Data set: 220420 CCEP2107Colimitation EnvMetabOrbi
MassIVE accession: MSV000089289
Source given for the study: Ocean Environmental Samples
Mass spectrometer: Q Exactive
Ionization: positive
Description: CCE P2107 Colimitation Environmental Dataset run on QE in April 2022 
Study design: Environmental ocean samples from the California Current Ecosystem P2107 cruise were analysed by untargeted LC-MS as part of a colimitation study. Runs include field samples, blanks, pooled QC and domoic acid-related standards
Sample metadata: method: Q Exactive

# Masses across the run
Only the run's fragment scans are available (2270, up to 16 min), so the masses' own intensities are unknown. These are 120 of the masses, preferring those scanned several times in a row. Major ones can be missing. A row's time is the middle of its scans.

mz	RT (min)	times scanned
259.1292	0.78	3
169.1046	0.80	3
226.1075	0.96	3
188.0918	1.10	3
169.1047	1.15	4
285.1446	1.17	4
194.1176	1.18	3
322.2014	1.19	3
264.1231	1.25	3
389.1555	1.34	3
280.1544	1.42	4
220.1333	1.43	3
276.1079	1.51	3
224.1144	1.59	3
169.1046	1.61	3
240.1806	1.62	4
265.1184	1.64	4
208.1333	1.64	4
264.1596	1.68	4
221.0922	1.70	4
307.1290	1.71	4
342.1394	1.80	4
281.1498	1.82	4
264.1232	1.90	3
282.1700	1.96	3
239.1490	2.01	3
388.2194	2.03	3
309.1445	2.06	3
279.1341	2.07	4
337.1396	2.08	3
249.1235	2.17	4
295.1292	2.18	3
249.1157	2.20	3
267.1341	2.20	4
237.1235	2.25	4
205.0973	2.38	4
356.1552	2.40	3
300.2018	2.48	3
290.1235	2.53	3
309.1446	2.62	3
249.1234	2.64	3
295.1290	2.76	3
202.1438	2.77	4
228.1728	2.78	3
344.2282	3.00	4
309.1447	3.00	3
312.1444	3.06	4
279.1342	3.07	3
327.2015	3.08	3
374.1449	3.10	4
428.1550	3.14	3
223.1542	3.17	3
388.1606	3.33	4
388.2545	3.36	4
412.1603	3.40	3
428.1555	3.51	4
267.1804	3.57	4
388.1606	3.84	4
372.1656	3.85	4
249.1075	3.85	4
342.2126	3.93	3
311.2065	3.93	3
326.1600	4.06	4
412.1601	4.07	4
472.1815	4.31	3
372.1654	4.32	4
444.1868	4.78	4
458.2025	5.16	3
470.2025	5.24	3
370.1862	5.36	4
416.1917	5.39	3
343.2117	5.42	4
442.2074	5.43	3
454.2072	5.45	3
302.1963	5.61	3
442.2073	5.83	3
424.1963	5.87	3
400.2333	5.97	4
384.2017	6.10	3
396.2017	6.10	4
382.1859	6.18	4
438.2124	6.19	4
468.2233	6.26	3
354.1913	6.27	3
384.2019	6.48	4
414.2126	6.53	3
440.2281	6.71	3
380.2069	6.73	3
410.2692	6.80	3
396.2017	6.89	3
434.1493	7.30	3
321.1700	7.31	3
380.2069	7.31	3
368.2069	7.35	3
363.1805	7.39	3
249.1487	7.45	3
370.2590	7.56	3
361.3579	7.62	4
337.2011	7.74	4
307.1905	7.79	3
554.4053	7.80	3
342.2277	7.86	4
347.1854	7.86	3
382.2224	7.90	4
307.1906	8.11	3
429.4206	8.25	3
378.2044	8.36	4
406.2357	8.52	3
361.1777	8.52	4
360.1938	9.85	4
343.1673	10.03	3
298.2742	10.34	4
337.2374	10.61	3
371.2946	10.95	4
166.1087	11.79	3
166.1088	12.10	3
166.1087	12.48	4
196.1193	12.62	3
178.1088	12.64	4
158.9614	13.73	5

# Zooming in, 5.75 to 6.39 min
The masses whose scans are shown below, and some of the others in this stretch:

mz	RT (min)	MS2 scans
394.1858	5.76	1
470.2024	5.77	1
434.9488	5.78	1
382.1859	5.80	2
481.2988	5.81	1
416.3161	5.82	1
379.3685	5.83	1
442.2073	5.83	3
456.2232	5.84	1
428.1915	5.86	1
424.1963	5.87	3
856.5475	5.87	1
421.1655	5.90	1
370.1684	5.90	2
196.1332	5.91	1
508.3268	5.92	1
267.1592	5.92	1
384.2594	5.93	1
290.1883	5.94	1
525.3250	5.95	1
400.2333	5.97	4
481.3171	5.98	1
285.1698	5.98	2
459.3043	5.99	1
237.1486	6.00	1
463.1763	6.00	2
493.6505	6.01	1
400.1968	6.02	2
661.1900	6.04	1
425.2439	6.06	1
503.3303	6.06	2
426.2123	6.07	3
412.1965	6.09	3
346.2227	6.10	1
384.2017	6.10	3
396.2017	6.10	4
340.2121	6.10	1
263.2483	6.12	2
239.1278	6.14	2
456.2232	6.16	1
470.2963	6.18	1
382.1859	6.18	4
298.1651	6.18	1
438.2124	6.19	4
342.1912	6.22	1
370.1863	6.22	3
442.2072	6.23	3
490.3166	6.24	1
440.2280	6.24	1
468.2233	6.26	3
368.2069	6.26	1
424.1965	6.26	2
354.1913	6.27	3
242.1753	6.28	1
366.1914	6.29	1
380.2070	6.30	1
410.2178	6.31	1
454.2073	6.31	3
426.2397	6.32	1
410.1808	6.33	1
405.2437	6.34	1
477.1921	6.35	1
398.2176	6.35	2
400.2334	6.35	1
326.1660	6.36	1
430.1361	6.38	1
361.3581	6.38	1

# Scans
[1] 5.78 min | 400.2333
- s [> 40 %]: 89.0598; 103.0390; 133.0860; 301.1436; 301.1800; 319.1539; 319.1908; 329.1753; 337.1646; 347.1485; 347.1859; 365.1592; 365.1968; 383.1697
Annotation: Ion C20H34NO7+, likely [M+NH4]+ of C20H30O7; structure open.
Peaks: 89.0598 = C4H9O2+ | 103.0390 = C4H7O3+ | 301.1436 = C18H21O4+ | 301.1800 = C19H25O3+ | 319.1539 = C18H23O5+ | 319.1908 = C19H27O4+ | 329.1753 = C20H25O4+ | 337.1646 = C18H25O6+ | 347.1859 = C20H27O5+ (2 H2O + NH3 lost) | 365.1968 = C20H29O6+ (H2O + NH3 lost)

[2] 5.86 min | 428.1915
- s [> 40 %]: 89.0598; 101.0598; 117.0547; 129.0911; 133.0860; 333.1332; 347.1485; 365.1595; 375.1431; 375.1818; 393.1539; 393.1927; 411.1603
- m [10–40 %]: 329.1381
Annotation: Ion C20H30NO9+, likely [M+NH4]+ of C20H26O9; structure open.
Peaks: 89.0598 = C4H9O2+ | 101.0598 = C5H9O2+ | 117.0547 = C5H9O3+ | 129.0911 = C7H13O2+ | 329.1381 = C19H21O5+ | 333.1332 = C18H21O6+ | 347.1485 = C19H23O6+ | 365.1595 = C19H25O7+ (CH5NO2 lost) | 375.1431 = C20H23O7+ (2 H2O + NH3 lost) | 393.1539 = C20H25O8+ (H2O + NH3 lost)

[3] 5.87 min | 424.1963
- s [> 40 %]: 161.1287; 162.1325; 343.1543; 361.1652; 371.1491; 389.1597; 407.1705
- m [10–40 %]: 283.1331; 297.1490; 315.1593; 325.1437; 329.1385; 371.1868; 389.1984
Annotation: Ion formula C21H30NO8+; adduct and structure open.
Peaks: 283.1331 = C18H19O3+ | 297.1490 = C19H21O3+ | 315.1593 = C19H23O4+ | 325.1437 = C20H21O4+ | 329.1385 = C19H21O5+ | 343.1543 = C20H23O5+ | 361.1652 = C20H25O6+ (CH5NO2 lost) | 371.1491 = C21H23O6+ (2 H2O + NH3 lost) | 389.1597 = C21H25O7+ (H2O + NH3 lost) | 407.1705 = C21H27O8+ (NH3 lost)

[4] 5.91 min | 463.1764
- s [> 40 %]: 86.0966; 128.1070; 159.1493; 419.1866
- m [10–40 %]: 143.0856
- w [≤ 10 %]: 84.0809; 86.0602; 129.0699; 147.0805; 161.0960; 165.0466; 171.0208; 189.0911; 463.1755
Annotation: Tentative composition C21H33Cl2N2O5+.
Peaks: 86.0602 = C4H8NO+ | 86.0966 = C5H12N+ | 128.1070 = C7H14NO+ | 129.0699 = C10H9+ | 143.0856 = C11H11+ | 159.1493 = C8H19N2O+ | 165.0466 = C10H10Cl+ | 189.0911 = C12H13O2+ | 419.1866 = C20H33Cl2N2O3+ (CO2 lost) | 463.1755 = precursor

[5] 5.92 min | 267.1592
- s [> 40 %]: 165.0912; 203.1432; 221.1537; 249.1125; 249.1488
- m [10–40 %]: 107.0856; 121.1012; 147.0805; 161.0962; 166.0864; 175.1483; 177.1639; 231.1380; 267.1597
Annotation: Ion formula C15H23O4+; adduct and structure open.
Peaks: 107.0856 = C8H11+ | 147.0805 = C10H11O+ | 161.0962 = C11H13O+ | 165.0912 = C10H13O2+ | 175.1483 = C13H19+ (C2H4O4 lost) | 177.1639 = C13H21+ (C2H2O4 lost) | 203.1432 = C14H19O+ (CH2O2 + H2O lost) | 221.1537 = C14H21O2+ (CH2O2 lost) | 231.1380 = C15H19O2+ (2 H2O lost) | 249.1488 = C15H21O3+ (H2O lost) | 267.1597 = precursor

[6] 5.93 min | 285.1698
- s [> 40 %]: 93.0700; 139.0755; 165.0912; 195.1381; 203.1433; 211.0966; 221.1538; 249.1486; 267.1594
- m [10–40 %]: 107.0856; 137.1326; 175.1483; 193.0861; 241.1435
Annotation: Ion C15H25O5+, likely [M+H]+ of C15H24O5; structure open.
Peaks: 93.0700 = C7H9+ | 107.0856 = C8H11+ | 137.1326 = C10H17+ | 139.0755 = C8H11O2+ | 165.0912 = C10H13O2+ | 175.1483 = C13H19+ | 195.1381 = C12H19O2+ (C3H6O3 lost) | 203.1433 = C14H19O+ | 211.0966 = C11H15O4+ (C4H10O lost) | 221.1538 = C14H21O2+ (CH2O2 + H2O lost) | 241.1435 = C13H21O4+ (C2H4O lost) | 249.1486 = C15H21O3+ (2 H2O lost) | 267.1594 = C15H23O4+ (H2O lost)

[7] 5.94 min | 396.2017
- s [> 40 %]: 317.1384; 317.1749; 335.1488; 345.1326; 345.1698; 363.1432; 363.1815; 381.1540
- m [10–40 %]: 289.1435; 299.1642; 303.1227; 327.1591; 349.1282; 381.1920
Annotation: Ion C20H30NO7+, likely [M+NH4]+ of C20H26O7; structure open.
Peaks: 289.1435 = C17H21O4+ | 299.1642 = C19H23O3+ | 303.1227 = C17H19O5+ | 317.1384 = C18H21O5+ | 317.1749 = C19H25O4+ (CH5NO3 lost) | 335.1488 = C18H23O6+ (C2H7NO lost)

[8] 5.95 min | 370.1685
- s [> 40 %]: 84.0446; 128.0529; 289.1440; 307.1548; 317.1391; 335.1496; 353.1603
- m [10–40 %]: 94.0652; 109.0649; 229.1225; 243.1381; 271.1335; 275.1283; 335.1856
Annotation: Ion C18H28NO5S+, likely [M+H]+ of C18H27NO5S; structure open. A better scan would help confirm this.
Peaks: 84.0446 = C4H6NO+ | 94.0652 = C6H8N+ | 109.0649 = C7H9O+ | 128.0529 = C6H10NS+ | 229.1225 = C15H17O2+ | 243.1381 = C16H19O2+ | 271.1335 = C17H19O3+ | 275.1283 = C16H19O4+ | 289.1440 = C17H21O4+ | 307.1548 = C17H23O5+ (CH5NS lost)

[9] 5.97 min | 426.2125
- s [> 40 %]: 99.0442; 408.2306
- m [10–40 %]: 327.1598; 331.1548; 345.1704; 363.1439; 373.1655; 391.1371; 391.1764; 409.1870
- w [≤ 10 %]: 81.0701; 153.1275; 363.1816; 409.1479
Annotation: Ion C21H32NO8+, likely [M+NH4]+ of C21H28O8; structure open.
Peaks: 81.0701 = C6H9+ | 99.0442 = C5H7O2+ | 153.1275 = C10H17O+ | 327.1598 = C20H23O4+ | 331.1548 = C19H23O5+ | 345.1704 = C20H25O5+ | 363.1439 = C19H23O7+ | 363.1816 = C20H27O6+ (CH5NO2 lost) | 373.1655 = C21H25O6+ (2 H2O + NH3 lost) | 391.1764 = C21H27O7+ (H2O + NH3 lost) | 409.1870 = C21H29O8+ (NH3 lost)

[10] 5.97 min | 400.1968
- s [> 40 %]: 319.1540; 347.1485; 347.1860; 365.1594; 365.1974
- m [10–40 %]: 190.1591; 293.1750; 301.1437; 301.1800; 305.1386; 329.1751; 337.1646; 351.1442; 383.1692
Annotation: Ion formula C19H30NO8+; adduct and structure open.
Peaks: 190.1591 = C13H20N+ | 293.1750 = C17H25O4+ | 301.1437 = C18H21O4+ | 305.1386 = C17H21O5+ | 319.1540 = C18H23O5+ | 337.1646 = C18H25O6+ (CH5NO2 lost) | 347.1485 = C19H23O6+ (2 H2O + NH3 lost) | 351.1442 = C18H23O7+ | 365.1594 = C19H25O7+ (H2O + NH3 lost)

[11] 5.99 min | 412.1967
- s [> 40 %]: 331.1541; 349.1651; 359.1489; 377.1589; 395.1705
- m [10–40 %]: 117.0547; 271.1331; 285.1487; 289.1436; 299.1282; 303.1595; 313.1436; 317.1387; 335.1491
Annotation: Ion C20H30NO8+, likely [M+NH4]+ of C20H26O8; structure open.
Peaks: 117.0547 = C5H9O3+ | 271.1331 = C17H19O3+ | 285.1487 = C18H21O3+ | 289.1436 = C17H21O4+ | 299.1282 = C18H19O4+ | 303.1595 = C18H23O4+ | 313.1436 = C19H21O4+ | 317.1387 = C18H21O5+ | 331.1541 = C19H23O5+ | 335.1491 = C18H23O6+ (C2H7NO2 lost) | 349.1651 = C19H25O6+ (CH5NO2 lost) | 359.1489 = C20H23O6+ (2 H2O + NH3 lost) | 377.1589 = C20H25O7+ (H2O + NH3 lost) | 395.1705 = C20H27O8+ (NH3 lost)

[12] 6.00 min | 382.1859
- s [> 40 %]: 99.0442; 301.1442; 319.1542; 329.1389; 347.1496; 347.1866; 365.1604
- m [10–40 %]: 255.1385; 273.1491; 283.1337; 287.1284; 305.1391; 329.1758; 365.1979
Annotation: Ion C19H28NO7+, likely [M+NH4]+ of C19H24O7; structure open.
Peaks: 99.0442 = C5H7O2+ | 255.1385 = C17H19O2+ | 273.1491 = C17H21O3+ | 283.1337 = C18H19O3+ | 287.1284 = C17H19O4+ | 301.1442 = C18H21O4+ | 305.1391 = C17H21O5+ (C2H7NO2 lost) | 319.1542 = C18H23O5+ (CH5NO2 lost) | 329.1389 = C19H21O5+ (2 H2O + NH3 lost) | 347.1496 = C19H23O6+ (H2O + NH3 lost) | 365.1604 = C19H25O7+ (NH3 lost)

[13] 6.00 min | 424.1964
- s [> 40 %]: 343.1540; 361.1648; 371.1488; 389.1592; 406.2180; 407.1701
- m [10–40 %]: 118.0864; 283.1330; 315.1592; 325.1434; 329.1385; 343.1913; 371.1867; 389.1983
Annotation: Ion formula C21H30NO8+; adduct and structure open.
Peaks: 283.1330 = C18H19O3+ | 315.1592 = C19H23O4+ | 325.1434 = C20H21O4+ | 329.1385 = C19H21O5+ | 343.1540 = C20H23O5+ | 361.1648 = C20H25O6+ (CH5NO2 lost) | 371.1488 = C21H23O6+ (2 H2O + NH3 lost) | 389.1592 = C21H25O7+ (H2O + NH3 lost) | 407.1701 = C21H27O8+ (NH3 lost)

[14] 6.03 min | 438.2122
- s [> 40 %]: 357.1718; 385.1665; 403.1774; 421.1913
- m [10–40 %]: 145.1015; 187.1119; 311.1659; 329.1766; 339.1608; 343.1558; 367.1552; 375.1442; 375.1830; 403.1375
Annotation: Ion formula C22H32NO8+; adduct and structure open.

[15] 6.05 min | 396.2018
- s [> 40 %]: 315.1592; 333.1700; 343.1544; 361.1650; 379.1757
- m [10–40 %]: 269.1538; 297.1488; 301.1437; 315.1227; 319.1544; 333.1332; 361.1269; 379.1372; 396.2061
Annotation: Ion C20H30NO7+, likely [M+NH4]+ of C20H26O7; structure open.
Peaks: 269.1538 = C18H21O2+ | 297.1488 = C19H21O3+ | 301.1437 = C18H21O4+ | 315.1227 = C18H19O5+ | 315.1592 = C19H23O4+ | 319.1544 = C18H23O5+ (C2H7NO2 lost) | 333.1332 = C18H21O6+ | 333.1700 = C19H25O5+ (CH5NO2 lost) | 343.1544 = C20H23O5+ (2 H2O + NH3 lost) | 361.1650 = C20H25O6+ (H2O + NH3 lost) | 379.1757 = C20H27O7+ (NH3 lost) | 396.2061 = precursor

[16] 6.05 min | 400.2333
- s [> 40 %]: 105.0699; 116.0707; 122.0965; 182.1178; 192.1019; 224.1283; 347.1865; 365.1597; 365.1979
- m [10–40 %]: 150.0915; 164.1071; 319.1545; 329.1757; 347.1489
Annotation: Ion formula C20H34NO7+; adduct and structure open.
Peaks: 105.0699 = C8H9+ | 150.0915 = C9H12NO+ | 164.1071 = C10H14NO+ | 182.1178 = C10H16NO2+ | 192.1019 = C11H14NO2+ | 224.1283 = C12H18NO3+ | 319.1545 = C18H23O5+ | 329.1757 = C20H25O4+ | 347.1865 = C20H27O5+ (2 H2O + NH3 lost)

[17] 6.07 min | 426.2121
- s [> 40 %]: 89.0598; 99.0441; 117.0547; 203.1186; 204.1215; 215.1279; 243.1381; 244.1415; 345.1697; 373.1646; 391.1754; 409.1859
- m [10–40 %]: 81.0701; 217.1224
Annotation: Ion C21H32NO8+, likely [M+NH4]+ of C21H28O8; structure open.
Peaks: 81.0701 = C6H9+ | 89.0598 = C4H9O2+ | 99.0441 = C5H7O2+ | 117.0547 = C5H9O3+ | 215.1279 = C11H19O4+ | 217.1224 = C14H17O2+ | 243.1381 = C16H19O2+ | 345.1697 = C20H25O5+ | 373.1646 = C21H25O6+ (2 H2O + NH3 lost) | 391.1754 = C21H27O7+ (H2O + NH3 lost) | 409.1859 = C21H29O8+ (NH3 lost)

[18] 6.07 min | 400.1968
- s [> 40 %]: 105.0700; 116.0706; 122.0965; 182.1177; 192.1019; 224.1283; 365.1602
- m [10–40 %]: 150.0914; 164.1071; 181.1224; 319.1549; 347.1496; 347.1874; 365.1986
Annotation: Ion formula C19H30NO8+; adduct and structure open.
Peaks: 105.0700 = C8H9+ | 150.0914 = C9H12NO+ | 164.1071 = C10H14NO+ | 181.1224 = C11H17O2+ | 182.1177 = C10H16NO2+ | 192.1019 = C11H14NO2+ | 224.1283 = C12H18NO3+ | 319.1549 = C18H23O5+ | 347.1496 = C19H23O6+ (2 H2O + NH3 lost) | 365.1602 = C19H25O7+ (H2O + NH3 lost)

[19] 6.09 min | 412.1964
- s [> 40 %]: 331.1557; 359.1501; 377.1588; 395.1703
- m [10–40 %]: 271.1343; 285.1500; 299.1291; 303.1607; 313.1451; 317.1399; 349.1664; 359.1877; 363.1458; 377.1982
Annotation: Ion C20H30NO8+, likely [M+NH4]+ of C20H26O8; structure open.

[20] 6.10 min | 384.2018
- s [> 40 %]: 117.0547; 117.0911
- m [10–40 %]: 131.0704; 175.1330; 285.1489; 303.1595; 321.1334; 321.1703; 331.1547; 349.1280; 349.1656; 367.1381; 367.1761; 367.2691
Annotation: Ion C19H30NO7+, likely [M+NH4]+ of C19H26O7; structure open.
Peaks: 117.0547 = C5H9O3+ | 117.0911 = C6H13O2+ | 131.0704 = C6H11O3+ | 175.1330 = C9H19O3+ | 285.1489 = C18H21O3+ | 303.1595 = C18H23O4+ | 321.1334 = C17H21O6+ | 321.1703 = C18H25O5+ (CH5NO2 lost) | 331.1547 = C19H23O5+ (2 H2O + NH3 lost) | 349.1656 = C19H25O6+ (H2O + NH3 lost) | 367.1761 = C19H27O7+ (NH3 lost)

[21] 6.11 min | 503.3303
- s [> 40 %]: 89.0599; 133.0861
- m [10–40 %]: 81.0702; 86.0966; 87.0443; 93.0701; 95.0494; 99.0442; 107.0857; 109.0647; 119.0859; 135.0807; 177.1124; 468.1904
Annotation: Fragments with one fitting formula: 135.0807 C9H11O+, 119.0859 C9H11+, 109.0647 C7H9O+, 107.0857 C8H11+, 99.0442 C5H7O2+, 95.0494 C6H7O+, 93.0701 C7H9+, 89.0599 C4H9O2+, 87.0443 C4H7O2+, 86.0966 C5H12N+, 81.0702 C6H9+.

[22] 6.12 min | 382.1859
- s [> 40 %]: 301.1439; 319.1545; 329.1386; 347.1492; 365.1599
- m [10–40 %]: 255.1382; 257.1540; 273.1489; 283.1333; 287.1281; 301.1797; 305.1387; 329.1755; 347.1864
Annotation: Ion C19H28NO7+, likely [M+NH4]+ of C19H24O7; structure open.
Peaks: 255.1382 = C17H19O2+ | 257.1540 = C17H21O2+ | 273.1489 = C17H21O3+ | 283.1333 = C18H19O3+ | 287.1281 = C17H19O4+ | 301.1439 = C18H21O4+ | 305.1387 = C17H21O5+ (C2H7NO2 lost) | 319.1545 = C18H23O5+ (CH5NO2 lost) | 329.1386 = C19H21O5+ (2 H2O + NH3 lost) | 347.1492 = C19H23O6+ (H2O + NH3 lost) | 365.1599 = C19H25O7+ (NH3 lost)

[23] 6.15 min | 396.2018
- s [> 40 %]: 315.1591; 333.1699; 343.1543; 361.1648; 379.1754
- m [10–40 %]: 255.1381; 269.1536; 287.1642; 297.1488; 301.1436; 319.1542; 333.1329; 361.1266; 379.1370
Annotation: Ion C20H30NO7+, likely [M+NH4]+ of C20H26O7; structure open.
Peaks: 255.1381 = C17H19O2+ | 269.1536 = C18H21O2+ | 287.1642 = C18H23O3+ | 297.1488 = C19H21O3+ | 301.1436 = C18H21O4+ | 315.1591 = C19H23O4+ | 319.1542 = C18H23O5+ (C2H7NO2 lost) | 333.1329 = C18H21O6+ | 333.1699 = C19H25O5+ (CH5NO2 lost) | 343.1543 = C20H23O5+ (2 H2O + NH3 lost) | 361.1648 = C20H25O6+ (H2O + NH3 lost) | 379.1754 = C20H27O7+ (NH3 lost)

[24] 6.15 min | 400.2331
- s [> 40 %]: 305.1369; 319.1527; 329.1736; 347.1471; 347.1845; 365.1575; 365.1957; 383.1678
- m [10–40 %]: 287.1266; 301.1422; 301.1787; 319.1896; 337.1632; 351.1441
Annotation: Ion formula C20H34NO7+; adduct and structure open.

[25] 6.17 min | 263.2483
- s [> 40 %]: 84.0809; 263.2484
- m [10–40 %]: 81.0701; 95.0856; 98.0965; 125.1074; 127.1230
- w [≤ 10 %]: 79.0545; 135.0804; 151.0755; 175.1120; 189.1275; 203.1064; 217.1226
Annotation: Ion formula C17H31N2+; adduct and structure open.
Peaks: 81.0701 = C6H9+ | 84.0809 = C5H10N+ | 95.0856 = C7H11+ | 98.0965 = C6H12N+ | 125.1074 = C7H13N2+ | 127.1230 = C7H15N2+ | 263.2484 = precursor

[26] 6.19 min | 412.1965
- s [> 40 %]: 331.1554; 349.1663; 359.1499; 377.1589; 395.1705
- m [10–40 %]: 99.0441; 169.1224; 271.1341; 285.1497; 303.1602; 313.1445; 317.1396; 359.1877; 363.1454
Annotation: Ion C20H30NO8+, likely [M+NH4]+ of C20H26O8; structure open.
Peaks: 99.0441 = C5H7O2+ | 169.1224 = C10H17O2+ | 271.1341 = C17H19O3+ | 285.1497 = C18H21O3+ | 303.1602 = C18H23O4+ | 313.1445 = C19H21O4+ | 317.1396 = C18H21O5+ | 359.1499 = C20H23O6+ (2 H2O + NH3 lost) | 377.1589 = C20H25O7+ (H2O + NH3 lost) | 395.1705 = C20H27O8+ (NH3 lost)

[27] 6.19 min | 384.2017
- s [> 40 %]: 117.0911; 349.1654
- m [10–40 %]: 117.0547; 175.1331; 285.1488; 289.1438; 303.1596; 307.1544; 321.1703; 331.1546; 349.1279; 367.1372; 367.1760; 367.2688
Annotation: Ion C19H30NO7+, likely [M+NH4]+ of C19H26O7; structure open.
Peaks: 117.0547 = C5H9O3+ | 117.0911 = C6H13O2+ | 175.1331 = C9H19O3+ | 285.1488 = C18H21O3+ | 289.1438 = C17H21O4+ | 303.1596 = C18H23O4+ | 307.1544 = C17H23O5+ (C2H7NO2 lost) | 321.1703 = C18H25O5+ (CH5NO2 lost) | 331.1546 = C19H23O5+ (2 H2O + NH3 lost) | 349.1654 = C19H25O6+ (H2O + NH3 lost) | 367.1760 = C19H27O7+ (NH3 lost)

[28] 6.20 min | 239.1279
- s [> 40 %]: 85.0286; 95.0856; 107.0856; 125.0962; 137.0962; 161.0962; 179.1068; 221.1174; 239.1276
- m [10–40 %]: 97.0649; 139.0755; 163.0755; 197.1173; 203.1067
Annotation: Ion C13H19O4+, likely [M+H]+ of C13H18O4; structure open.
Peaks: 85.0286 = C4H5O2+ | 95.0856 = C7H11+ | 97.0649 = C6H9O+ | 107.0856 = C8H11+ | 125.0962 = C8H13O+ | 137.0962 = C9H13O+ | 139.0755 = C8H11O2+ | 161.0962 = C11H13O+ (C2H6O3 lost) | 163.0755 = C10H11O2+ (C3H8O2 lost) | 179.1068 = C11H15O2+ (C2H4O2 lost) | 197.1173 = C11H17O3+ (C2H2O lost) | 203.1067 = C13H15O2+ (2 H2O lost) | 221.1174 = C13H17O3+ (H2O lost) | 239.1276 = precursor

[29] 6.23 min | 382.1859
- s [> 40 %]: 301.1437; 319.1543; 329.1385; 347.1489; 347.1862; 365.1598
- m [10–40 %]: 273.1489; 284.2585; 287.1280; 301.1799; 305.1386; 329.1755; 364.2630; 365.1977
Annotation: Ion C19H28NO7+, likely [M+NH4]+ of C19H24O7; structure open.
Peaks: 273.1489 = C17H21O3+ | 287.1280 = C17H19O4+ | 301.1437 = C18H21O4+ | 305.1386 = C17H21O5+ (C2H7NO2 lost) | 319.1543 = C18H23O5+ (CH5NO2 lost) | 329.1385 = C19H21O5+ (2 H2O + NH3 lost) | 347.1489 = C19H23O6+ (H2O + NH3 lost) | 365.1598 = C19H25O7+ (NH3 lost)

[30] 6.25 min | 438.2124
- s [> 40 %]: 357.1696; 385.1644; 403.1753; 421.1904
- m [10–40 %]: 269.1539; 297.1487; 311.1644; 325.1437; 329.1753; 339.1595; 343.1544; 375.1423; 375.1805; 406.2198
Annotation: Ion C22H32NO8+, likely [M+NH4]+ of C22H28O8; structure open.
Peaks: 269.1539 = C18H21O2+ | 297.1487 = C19H21O3+ | 311.1644 = C20H23O3+ | 325.1437 = C20H21O4+ | 329.1753 = C20H25O4+ | 339.1595 = C21H23O4+ | 343.1544 = C20H23O5+ | 357.1696 = C21H25O5+ | 375.1805 = C21H27O6+ (CH5NO2 lost) | 385.1644 = C22H25O6+ (2 H2O + NH3 lost) | 403.1753 = C22H27O7+ (H2O + NH3 lost)

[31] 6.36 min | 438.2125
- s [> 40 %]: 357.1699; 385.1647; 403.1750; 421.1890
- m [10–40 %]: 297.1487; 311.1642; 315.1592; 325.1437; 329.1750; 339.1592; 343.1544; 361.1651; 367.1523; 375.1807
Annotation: Ion C22H32NO8+, likely [M+NH4]+ of C22H28O8; structure open.
Peaks: 297.1487 = C19H21O3+ | 311.1642 = C20H23O3+ | 315.1592 = C19H23O4+ | 325.1437 = C20H21O4+ | 329.1750 = C20H25O4+ | 339.1592 = C21H23O4+ | 343.1544 = C20H23O5+ | 357.1699 = C21H25O5+ | 361.1651 = C20H25O6+ (C2H7NO2 lost) | 375.1807 = C21H27O6+ (CH5NO2 lost) | 385.1647 = C22H25O6+ (2 H2O + NH3 lost) | 403.1750 = C22H27O7+ (H2O + NH3 lost)

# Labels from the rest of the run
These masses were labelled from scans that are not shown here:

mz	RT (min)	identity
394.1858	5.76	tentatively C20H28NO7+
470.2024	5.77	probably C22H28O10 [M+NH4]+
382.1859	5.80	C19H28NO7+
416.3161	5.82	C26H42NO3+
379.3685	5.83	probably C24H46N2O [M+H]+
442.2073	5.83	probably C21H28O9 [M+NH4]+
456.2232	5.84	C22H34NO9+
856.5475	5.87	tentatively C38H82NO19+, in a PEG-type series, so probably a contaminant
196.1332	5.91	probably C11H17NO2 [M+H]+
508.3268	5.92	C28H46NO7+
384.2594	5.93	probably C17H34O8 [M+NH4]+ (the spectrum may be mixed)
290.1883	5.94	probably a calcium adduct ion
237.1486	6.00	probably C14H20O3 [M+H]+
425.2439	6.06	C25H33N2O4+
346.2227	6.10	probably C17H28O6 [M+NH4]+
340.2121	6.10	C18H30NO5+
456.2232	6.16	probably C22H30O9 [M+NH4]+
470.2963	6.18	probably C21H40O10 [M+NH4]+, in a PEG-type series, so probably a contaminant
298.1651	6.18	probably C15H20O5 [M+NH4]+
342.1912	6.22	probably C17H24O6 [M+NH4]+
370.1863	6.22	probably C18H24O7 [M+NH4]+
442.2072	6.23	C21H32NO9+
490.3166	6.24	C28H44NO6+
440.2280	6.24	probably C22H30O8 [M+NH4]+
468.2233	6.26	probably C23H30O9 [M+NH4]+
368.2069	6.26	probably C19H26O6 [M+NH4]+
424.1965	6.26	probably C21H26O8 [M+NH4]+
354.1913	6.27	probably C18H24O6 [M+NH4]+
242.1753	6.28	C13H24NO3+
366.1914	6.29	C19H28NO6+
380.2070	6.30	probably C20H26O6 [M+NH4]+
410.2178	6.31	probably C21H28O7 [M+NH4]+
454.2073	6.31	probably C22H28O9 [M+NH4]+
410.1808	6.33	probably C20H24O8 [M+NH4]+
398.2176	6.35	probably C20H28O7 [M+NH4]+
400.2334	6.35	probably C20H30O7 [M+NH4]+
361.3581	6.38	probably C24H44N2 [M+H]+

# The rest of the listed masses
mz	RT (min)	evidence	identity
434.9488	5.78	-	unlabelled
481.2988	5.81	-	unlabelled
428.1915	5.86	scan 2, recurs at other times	probably C20H26O9 [M+NH4]+ (perhaps background, or a peak's tail)
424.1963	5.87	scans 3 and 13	C21H30NO8+
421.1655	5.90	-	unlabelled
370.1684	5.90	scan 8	probably C18H27NO5S [M+H]+
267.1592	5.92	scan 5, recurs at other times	C15H23O4+ (perhaps background, or a peak's tail)
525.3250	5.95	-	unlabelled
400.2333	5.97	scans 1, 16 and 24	probably C20H30O7 [M+NH4]+
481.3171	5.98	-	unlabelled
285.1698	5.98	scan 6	probably C15H24O5 [M+H]+
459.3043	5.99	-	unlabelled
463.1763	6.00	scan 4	tentatively C21H33Cl2N2O5+
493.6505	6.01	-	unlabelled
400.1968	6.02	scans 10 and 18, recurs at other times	C19H30NO8+ (perhaps background, or a peak's tail)
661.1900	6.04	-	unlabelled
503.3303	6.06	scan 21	unlabelled
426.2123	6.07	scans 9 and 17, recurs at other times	probably C21H28O8 [M+NH4]+ (perhaps background, or a peak's tail)
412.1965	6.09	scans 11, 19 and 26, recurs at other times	probably C20H26O8 [M+NH4]+ (perhaps background, or a peak's tail)
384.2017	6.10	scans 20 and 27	probably C19H26O7 [M+NH4]+
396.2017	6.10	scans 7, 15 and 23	probably C20H26O7 [M+NH4]+
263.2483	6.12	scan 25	C17H31N2+
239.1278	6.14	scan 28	probably C13H18O4 [M+H]+
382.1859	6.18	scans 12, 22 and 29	probably C19H24O7 [M+NH4]+
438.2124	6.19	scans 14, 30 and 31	probably C22H28O8 [M+NH4]+
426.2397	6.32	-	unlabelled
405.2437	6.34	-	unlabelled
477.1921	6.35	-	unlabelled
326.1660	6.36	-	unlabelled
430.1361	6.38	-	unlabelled